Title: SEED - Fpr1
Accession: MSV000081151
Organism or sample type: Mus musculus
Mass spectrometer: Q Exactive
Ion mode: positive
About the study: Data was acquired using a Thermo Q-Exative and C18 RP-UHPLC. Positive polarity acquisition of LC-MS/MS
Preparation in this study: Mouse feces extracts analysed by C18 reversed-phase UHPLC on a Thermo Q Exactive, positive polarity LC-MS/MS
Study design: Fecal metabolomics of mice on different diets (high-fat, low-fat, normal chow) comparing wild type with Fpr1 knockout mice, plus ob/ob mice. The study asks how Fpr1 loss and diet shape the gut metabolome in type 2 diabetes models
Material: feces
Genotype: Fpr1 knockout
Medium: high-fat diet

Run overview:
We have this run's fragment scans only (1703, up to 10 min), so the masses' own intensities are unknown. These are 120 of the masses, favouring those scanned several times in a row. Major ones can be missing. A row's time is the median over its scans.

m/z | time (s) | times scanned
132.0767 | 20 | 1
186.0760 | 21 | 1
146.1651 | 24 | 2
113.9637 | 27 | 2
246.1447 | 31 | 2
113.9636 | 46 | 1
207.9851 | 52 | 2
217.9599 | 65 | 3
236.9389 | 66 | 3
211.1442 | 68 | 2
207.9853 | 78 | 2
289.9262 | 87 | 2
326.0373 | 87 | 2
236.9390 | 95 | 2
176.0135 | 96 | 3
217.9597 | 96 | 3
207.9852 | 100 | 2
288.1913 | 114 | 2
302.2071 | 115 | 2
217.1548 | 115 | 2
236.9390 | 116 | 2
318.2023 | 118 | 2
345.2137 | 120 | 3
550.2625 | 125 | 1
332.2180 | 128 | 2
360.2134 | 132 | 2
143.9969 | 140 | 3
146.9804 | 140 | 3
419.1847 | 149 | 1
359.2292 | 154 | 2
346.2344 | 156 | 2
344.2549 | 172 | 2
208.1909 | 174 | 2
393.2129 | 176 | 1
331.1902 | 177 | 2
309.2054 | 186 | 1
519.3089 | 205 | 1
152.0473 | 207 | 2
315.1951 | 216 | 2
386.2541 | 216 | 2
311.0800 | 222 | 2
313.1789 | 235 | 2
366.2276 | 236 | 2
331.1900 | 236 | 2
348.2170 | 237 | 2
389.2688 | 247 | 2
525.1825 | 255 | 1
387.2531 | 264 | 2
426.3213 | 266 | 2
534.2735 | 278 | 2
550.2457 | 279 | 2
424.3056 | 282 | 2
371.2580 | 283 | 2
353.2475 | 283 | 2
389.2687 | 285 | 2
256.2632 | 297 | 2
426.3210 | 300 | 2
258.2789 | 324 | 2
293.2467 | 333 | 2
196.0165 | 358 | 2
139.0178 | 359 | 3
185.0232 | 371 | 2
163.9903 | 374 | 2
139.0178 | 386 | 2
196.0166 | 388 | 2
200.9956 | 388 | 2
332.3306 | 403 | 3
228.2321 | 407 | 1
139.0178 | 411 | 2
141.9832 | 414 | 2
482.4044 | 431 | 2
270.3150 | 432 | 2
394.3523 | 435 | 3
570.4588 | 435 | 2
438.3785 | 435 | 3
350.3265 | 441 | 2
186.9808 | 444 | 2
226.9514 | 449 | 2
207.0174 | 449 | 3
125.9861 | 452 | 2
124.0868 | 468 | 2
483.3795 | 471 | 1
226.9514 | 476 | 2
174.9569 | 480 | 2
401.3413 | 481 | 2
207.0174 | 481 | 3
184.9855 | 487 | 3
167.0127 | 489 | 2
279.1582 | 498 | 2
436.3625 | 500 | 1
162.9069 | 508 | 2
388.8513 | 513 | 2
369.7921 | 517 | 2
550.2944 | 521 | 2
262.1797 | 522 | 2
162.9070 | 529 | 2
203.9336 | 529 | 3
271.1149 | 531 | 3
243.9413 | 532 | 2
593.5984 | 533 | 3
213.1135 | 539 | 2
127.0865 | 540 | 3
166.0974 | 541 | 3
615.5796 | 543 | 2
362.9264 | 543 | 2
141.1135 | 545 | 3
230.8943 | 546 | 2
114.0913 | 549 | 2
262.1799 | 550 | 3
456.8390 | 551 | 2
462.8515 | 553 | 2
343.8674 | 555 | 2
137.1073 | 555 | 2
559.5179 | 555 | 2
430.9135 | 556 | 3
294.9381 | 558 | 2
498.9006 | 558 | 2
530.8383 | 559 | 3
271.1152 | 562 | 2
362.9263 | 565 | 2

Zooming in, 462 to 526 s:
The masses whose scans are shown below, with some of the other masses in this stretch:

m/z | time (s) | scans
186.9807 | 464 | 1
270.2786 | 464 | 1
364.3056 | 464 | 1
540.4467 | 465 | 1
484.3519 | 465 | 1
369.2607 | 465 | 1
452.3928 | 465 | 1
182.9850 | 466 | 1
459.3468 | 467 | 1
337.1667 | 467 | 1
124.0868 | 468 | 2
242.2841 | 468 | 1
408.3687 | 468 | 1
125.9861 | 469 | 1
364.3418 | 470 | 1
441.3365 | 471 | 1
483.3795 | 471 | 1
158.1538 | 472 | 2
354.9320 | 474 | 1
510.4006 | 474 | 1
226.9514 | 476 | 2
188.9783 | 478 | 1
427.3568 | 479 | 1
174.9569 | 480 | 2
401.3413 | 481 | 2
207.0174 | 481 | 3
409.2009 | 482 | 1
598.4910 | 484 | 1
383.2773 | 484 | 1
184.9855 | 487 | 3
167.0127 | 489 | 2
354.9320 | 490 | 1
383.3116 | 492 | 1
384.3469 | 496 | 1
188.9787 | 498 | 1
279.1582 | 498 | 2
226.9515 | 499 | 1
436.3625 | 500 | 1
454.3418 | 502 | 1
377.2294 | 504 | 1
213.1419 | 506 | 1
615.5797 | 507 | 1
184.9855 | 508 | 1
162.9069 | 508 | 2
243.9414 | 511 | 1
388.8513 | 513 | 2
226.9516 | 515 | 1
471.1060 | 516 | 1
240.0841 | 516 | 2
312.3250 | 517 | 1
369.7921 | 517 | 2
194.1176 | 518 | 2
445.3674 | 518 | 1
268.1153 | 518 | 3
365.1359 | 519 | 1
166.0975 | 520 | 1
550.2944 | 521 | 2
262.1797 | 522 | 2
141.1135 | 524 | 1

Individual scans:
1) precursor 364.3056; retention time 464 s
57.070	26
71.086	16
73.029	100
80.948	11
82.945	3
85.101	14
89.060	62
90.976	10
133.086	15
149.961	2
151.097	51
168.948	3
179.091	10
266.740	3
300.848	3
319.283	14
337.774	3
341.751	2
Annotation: Likely 2-[2-(2-dodecoxyethoxy)ethoxy]ethyl formate, CCCCCCCCCCCCOCCOCCOCCOC=O or a close isomer (C19H38O5, [M+NH4]+).
Annotated peaks:
- 57.070: C4H9+
- 71.086: C5H11+
- 73.029: C3H5O2+
- 85.101: C6H13+
- 151.097: C6H15O4+
- 179.091: C7H15O5+
- 319.283: C18H39O4+ loss of CH3NO

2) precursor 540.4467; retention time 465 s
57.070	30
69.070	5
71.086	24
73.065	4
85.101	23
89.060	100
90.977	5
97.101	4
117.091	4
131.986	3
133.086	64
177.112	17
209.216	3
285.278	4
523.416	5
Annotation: [M+NH4]+ of C28H58O8; a weak lead is CCCCCCCCCCCCCCOCCOCCOCCOCCOCCOCCOCCO or something close to it.
Annotated peaks:
- 57.070: C4H9+
- 69.070: C5H9+
- 71.086: C5H11+
- 85.101: C6H13+
- 97.101: C7H13+

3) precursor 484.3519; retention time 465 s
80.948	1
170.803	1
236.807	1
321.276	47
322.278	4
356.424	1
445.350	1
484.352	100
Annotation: Best ion formula, uncertain: C25H52NNaO4P+. This scan alone may not settle the call.

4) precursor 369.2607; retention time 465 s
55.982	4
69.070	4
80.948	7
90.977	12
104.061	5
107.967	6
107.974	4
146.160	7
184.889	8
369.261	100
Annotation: Appears at about the same time as scan 1, and together they fit one molecule, C19H38O5, as [M+NH4]+ there and [M+Na]+ here. So this ion is probably C19H38NaO5+.

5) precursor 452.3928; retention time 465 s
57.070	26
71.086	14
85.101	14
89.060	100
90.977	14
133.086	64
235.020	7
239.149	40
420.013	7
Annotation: Likely CCCCCCCCCCCCCCOCCOCCOCCOCCOCCO or a close isomer (C24H50O6, [M+NH4]+).
Annotated peaks:
- 57.070: C4H9+
- 71.086: C5H11+
- 85.101: C6H13+
- 239.149: C10H23O6+

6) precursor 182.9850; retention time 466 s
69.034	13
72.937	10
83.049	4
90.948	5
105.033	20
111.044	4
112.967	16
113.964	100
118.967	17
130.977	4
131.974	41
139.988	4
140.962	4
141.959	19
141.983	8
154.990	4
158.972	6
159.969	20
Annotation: Reads as inorganic or metal-containing ion.

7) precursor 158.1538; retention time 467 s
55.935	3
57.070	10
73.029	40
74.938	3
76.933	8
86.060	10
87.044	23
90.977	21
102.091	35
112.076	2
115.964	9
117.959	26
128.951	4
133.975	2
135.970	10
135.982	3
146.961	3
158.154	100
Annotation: Best ion formula, uncertain: C9H20NO+.

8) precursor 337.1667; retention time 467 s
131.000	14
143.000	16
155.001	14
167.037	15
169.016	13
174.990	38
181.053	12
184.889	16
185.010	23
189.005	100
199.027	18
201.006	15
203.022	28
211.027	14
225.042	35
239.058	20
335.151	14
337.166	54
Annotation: Reads as metal adduct ion.

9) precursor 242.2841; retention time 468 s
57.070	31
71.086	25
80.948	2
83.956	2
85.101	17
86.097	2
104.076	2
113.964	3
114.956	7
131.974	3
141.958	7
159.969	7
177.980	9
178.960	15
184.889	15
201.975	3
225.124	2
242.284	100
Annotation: Composition C16H36N+; not identified further. Class: Organonitrogen compounds. This scan alone may not settle the call.
Annotated peaks:
- 57.070: C4H9+
- 71.086: C5H11+
- 85.101: C6H13+
- 86.097: C5H12N+
- 242.284: precursor

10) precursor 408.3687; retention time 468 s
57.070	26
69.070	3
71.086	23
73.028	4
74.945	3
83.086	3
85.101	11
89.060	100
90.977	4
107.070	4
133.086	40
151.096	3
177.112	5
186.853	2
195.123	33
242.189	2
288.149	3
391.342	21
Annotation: [M+NH4]+ of C22H46O5; a weak lead is 2-[2-[2-(2-tetradecoxyethoxy)ethoxy]ethoxy]ethanol, CCCCCCCCCCCCCCOCCOCCOCCOCCO or something close to it. Class: Organooxygen compounds.
Annotated peaks:
- 57.070: C4H9+
- 71.086: C5H11+
- 73.028: C3H5O2+
- 85.101: C6H13+
- 195.123: C8H19O5+
- 391.342: C22H47O5+ loss of NH3

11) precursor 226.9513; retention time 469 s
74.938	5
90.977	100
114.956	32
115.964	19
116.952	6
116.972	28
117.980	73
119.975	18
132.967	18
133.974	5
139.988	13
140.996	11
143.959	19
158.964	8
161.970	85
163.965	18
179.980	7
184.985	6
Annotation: Reads as salt cluster ion.

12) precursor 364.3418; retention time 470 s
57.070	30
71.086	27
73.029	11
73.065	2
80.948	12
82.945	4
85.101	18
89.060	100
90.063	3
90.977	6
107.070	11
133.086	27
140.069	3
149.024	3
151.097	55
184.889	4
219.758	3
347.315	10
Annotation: Likely 2-[2-(2-tetradecoxyethoxy)ethoxy]ethanol, CCCCCCCCCCCCCCOCCOCCOCCO or a close isomer (C20H42O4, [M+NH4]+). Class: Organooxygen compounds.
Annotated peaks:
- 57.070: C4H9+
- 71.086: C5H11+
- 73.029: C3H5O2+
- 85.101: C6H13+
- 107.070: C4H11O3+
- 151.097: C6H15O4+
- 347.315: C20H43O4+ loss of NH3

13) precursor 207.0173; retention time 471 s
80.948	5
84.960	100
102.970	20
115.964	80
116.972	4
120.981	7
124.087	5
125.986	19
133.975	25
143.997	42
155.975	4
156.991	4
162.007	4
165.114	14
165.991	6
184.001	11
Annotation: Reads as inorganic or metal-containing ion.

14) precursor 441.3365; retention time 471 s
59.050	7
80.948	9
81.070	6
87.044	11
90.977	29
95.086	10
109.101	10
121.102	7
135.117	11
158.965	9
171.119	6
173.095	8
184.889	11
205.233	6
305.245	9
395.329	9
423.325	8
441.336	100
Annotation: Ion C29H45O3+, likely [M+H]+ of C29H44O3; structure open.

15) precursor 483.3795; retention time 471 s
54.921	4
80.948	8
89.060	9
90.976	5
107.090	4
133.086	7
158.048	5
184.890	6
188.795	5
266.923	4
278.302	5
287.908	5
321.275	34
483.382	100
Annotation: Fragments with one fitting formula: 133.086 C6H13O3+, 89.060 C4H9O2+.

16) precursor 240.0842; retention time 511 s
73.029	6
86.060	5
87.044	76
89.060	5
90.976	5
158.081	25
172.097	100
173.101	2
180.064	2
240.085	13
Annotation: Ion C9H15NNaO5+, likely [M+Na]+ of C9H15NO5; structure open. Another ion of the same compound would help confirm this.
Annotated peaks:
- 73.029: C3H5O2+
- 86.060: C4H8NO+
- 87.044: C4H7O2+
- 89.060: C4H9O2+
- 158.081: C7H12NO3+ loss of C2H3NaO2
- 172.097: C8H14NO3+ loss of CHNaO2
- 240.085: precursor

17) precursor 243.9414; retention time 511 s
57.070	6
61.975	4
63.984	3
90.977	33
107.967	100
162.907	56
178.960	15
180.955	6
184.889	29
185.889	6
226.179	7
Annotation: Reads as inorganic or metal-containing ion.

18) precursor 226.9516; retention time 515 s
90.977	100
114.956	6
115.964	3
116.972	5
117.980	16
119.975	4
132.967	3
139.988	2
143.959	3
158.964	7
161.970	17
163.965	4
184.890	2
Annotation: Reads as salt cluster ion.

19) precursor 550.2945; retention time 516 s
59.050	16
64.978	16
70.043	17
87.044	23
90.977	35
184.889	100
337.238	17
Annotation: Fragments with one fitting formula: 87.044 C4H7O2+, 59.050 C3H7O+.

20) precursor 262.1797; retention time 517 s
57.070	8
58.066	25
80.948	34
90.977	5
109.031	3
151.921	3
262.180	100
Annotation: Best ion formula, uncertain: C16H24NO2+. This scan alone may not settle the call.

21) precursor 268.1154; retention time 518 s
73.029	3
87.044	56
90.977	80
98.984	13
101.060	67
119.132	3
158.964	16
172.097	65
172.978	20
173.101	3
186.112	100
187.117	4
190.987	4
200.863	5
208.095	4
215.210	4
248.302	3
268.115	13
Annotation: Ion C11H19NNaO5+, likely [M+Na]+ of C11H19NO5; structure open. Class: Carboxylic acids and derivatives. Another ion of the same compound would help confirm this.
Annotated peaks:
- 87.044: C4H7O2+
- 101.060: C5H9O2+
- 172.097: C8H14NO3+ loss of C3H5NaO2
- 186.112: C9H16NO3+ loss of C2H3NaO2
- 268.115: precursor

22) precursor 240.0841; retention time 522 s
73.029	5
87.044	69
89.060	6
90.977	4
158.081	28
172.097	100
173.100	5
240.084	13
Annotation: Best ion formula, uncertain: C9H15NNaO5+. Another ion of the same compound would help confirm this.
Annotated peaks:
- 73.029: C3H5O2+
- 87.044: C4H7O2+
- 89.060: C4H9O2+
- 158.081: C7H12NO3+ loss of C2H3NaO2
- 172.097: C8H14NO3+ loss of CHNaO2
- 240.084: precursor

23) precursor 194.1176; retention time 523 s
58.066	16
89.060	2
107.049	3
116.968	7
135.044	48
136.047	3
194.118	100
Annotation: [M]+ of C11H16NO2; best candidate, uncertain: (4-carboxyphenyl)methyl-trimethylazanium, C[N+](C)(C)Cc1ccc(C(=O)O)cc1.
Annotated peaks:
- 58.066: C3H8N+
- 107.049: C7H7O+ loss of C4H9NO
- 135.044: C8H7O2+ loss of C3H9N
- 194.118: precursor
Structure candidates for C11H16NO2 [M]+, most likely first:
- (4-carboxyphenyl)methyl-trimethylazanium, C[N+](C)(C)Cc1ccc(C(=O)O)cc1, p=57%
- (3-carboxyphenyl)methyl-trimethylazanium, C[N+](C)(C)Cc1cccc(C(=O)O)c1, p=6%
- not listed, p=37%

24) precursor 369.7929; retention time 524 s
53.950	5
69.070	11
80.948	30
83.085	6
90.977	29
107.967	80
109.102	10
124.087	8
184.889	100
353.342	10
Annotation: Reads as inorganic or metal-containing ion.

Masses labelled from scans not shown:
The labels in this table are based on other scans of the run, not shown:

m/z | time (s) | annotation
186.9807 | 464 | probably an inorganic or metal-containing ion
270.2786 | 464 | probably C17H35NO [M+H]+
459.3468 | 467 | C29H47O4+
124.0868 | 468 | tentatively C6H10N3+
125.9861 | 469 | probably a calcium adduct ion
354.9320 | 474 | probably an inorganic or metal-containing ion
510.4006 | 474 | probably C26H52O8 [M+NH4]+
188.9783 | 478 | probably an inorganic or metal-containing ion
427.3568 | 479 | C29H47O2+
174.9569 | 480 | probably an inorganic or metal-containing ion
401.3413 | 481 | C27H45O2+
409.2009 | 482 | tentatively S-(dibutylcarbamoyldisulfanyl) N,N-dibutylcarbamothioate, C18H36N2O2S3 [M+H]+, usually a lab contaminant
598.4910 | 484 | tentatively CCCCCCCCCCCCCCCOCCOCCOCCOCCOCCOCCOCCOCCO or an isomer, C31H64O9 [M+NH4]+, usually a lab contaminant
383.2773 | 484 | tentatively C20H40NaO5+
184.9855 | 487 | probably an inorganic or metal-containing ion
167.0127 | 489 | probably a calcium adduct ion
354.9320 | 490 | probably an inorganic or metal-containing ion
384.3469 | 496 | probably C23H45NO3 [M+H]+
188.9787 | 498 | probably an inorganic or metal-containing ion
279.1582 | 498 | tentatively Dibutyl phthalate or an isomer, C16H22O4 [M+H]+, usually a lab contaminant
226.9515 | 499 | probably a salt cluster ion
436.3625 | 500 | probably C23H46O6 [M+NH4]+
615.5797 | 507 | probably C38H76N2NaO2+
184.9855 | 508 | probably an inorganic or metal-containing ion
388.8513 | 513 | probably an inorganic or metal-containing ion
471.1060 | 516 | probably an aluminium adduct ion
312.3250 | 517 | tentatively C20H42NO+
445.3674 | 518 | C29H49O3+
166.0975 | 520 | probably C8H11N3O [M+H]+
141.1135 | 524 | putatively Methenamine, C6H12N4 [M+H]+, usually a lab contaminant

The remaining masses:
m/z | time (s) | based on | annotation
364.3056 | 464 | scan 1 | likely 2-[2-(2-dodecoxyethoxy)ethoxy]ethyl formate or an isomer, C19H38O5 [M+NH4]+, usually a lab contaminant
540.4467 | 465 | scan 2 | tentatively CCCCCCCCCCCCCCOCCOCCOCCOCCOCCOCCOCCO or an isomer, C28H58O8 [M+NH4]+, usually a lab contaminant
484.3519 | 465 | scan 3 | tentatively C25H52NNaO4P+
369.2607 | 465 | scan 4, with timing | probably [M+Na]+ of the molecule that gives 364.3056 (likely 2-[2-(2-dodecoxyethoxy)ethoxy]ethyl formate or an isomer), usually a lab contaminant
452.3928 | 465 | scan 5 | likely CCCCCCCCCCCCCCOCCOCCOCCOCCOCCO or an isomer, C24H50O6 [M+NH4]+, usually a lab contaminant
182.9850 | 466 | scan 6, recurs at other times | probably an inorganic or metal-containing ion (perhaps background, or a peak's tail)
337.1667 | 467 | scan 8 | probably a metal adduct ion
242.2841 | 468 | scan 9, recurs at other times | probably C16H36N+ (perhaps background, or a peak's tail)
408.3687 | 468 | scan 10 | tentatively 2-[2-[2-(2-tetradecoxyethoxy)ethoxy]ethoxy]ethanol or an isomer, C22H46O5 [M+NH4]+, usually a lab contaminant
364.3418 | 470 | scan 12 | likely 2-[2-(2-tetradecoxyethoxy)ethoxy]ethanol or an isomer, C20H42O4 [M+NH4]+, usually a lab contaminant
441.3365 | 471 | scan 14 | probably C29H44O3 [M+H]+
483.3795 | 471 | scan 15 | no label
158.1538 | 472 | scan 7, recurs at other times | tentatively C9H20NO+ (perhaps background, or a peak's tail)
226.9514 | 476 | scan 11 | probably a salt cluster ion
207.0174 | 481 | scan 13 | probably an inorganic or metal-containing ion
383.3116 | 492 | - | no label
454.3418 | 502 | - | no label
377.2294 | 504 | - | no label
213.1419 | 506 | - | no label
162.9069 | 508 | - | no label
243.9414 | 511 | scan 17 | probably an inorganic or metal-containing ion
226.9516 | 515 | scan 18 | probably a salt cluster ion
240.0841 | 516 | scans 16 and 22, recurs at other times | probably C9H15NO5 [M+Na]+ (perhaps background, or a peak's tail)
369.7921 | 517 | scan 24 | probably an inorganic or metal-containing ion
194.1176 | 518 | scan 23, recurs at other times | tentatively (4-carboxyphenyl)methyl-trimethylazanium, C11H16NO2 [M]+, usually a lab contaminant (perhaps background, or a peak's tail)
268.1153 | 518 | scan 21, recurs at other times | probably C11H19NO5 [M+Na]+ (perhaps background, or a peak's tail)
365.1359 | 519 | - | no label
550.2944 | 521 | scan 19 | no label
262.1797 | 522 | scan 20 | tentatively C16H24NO2+

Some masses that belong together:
- At 464 s, 2 masses probably come from one molecule, likely 2-[2-(2-dodecoxyethoxy)ethoxy]ethyl formate or an isomer (C19H38O5), usually a lab contaminant: 364.3056 [M+NH4]+ and 369.2607 [M+Na]+.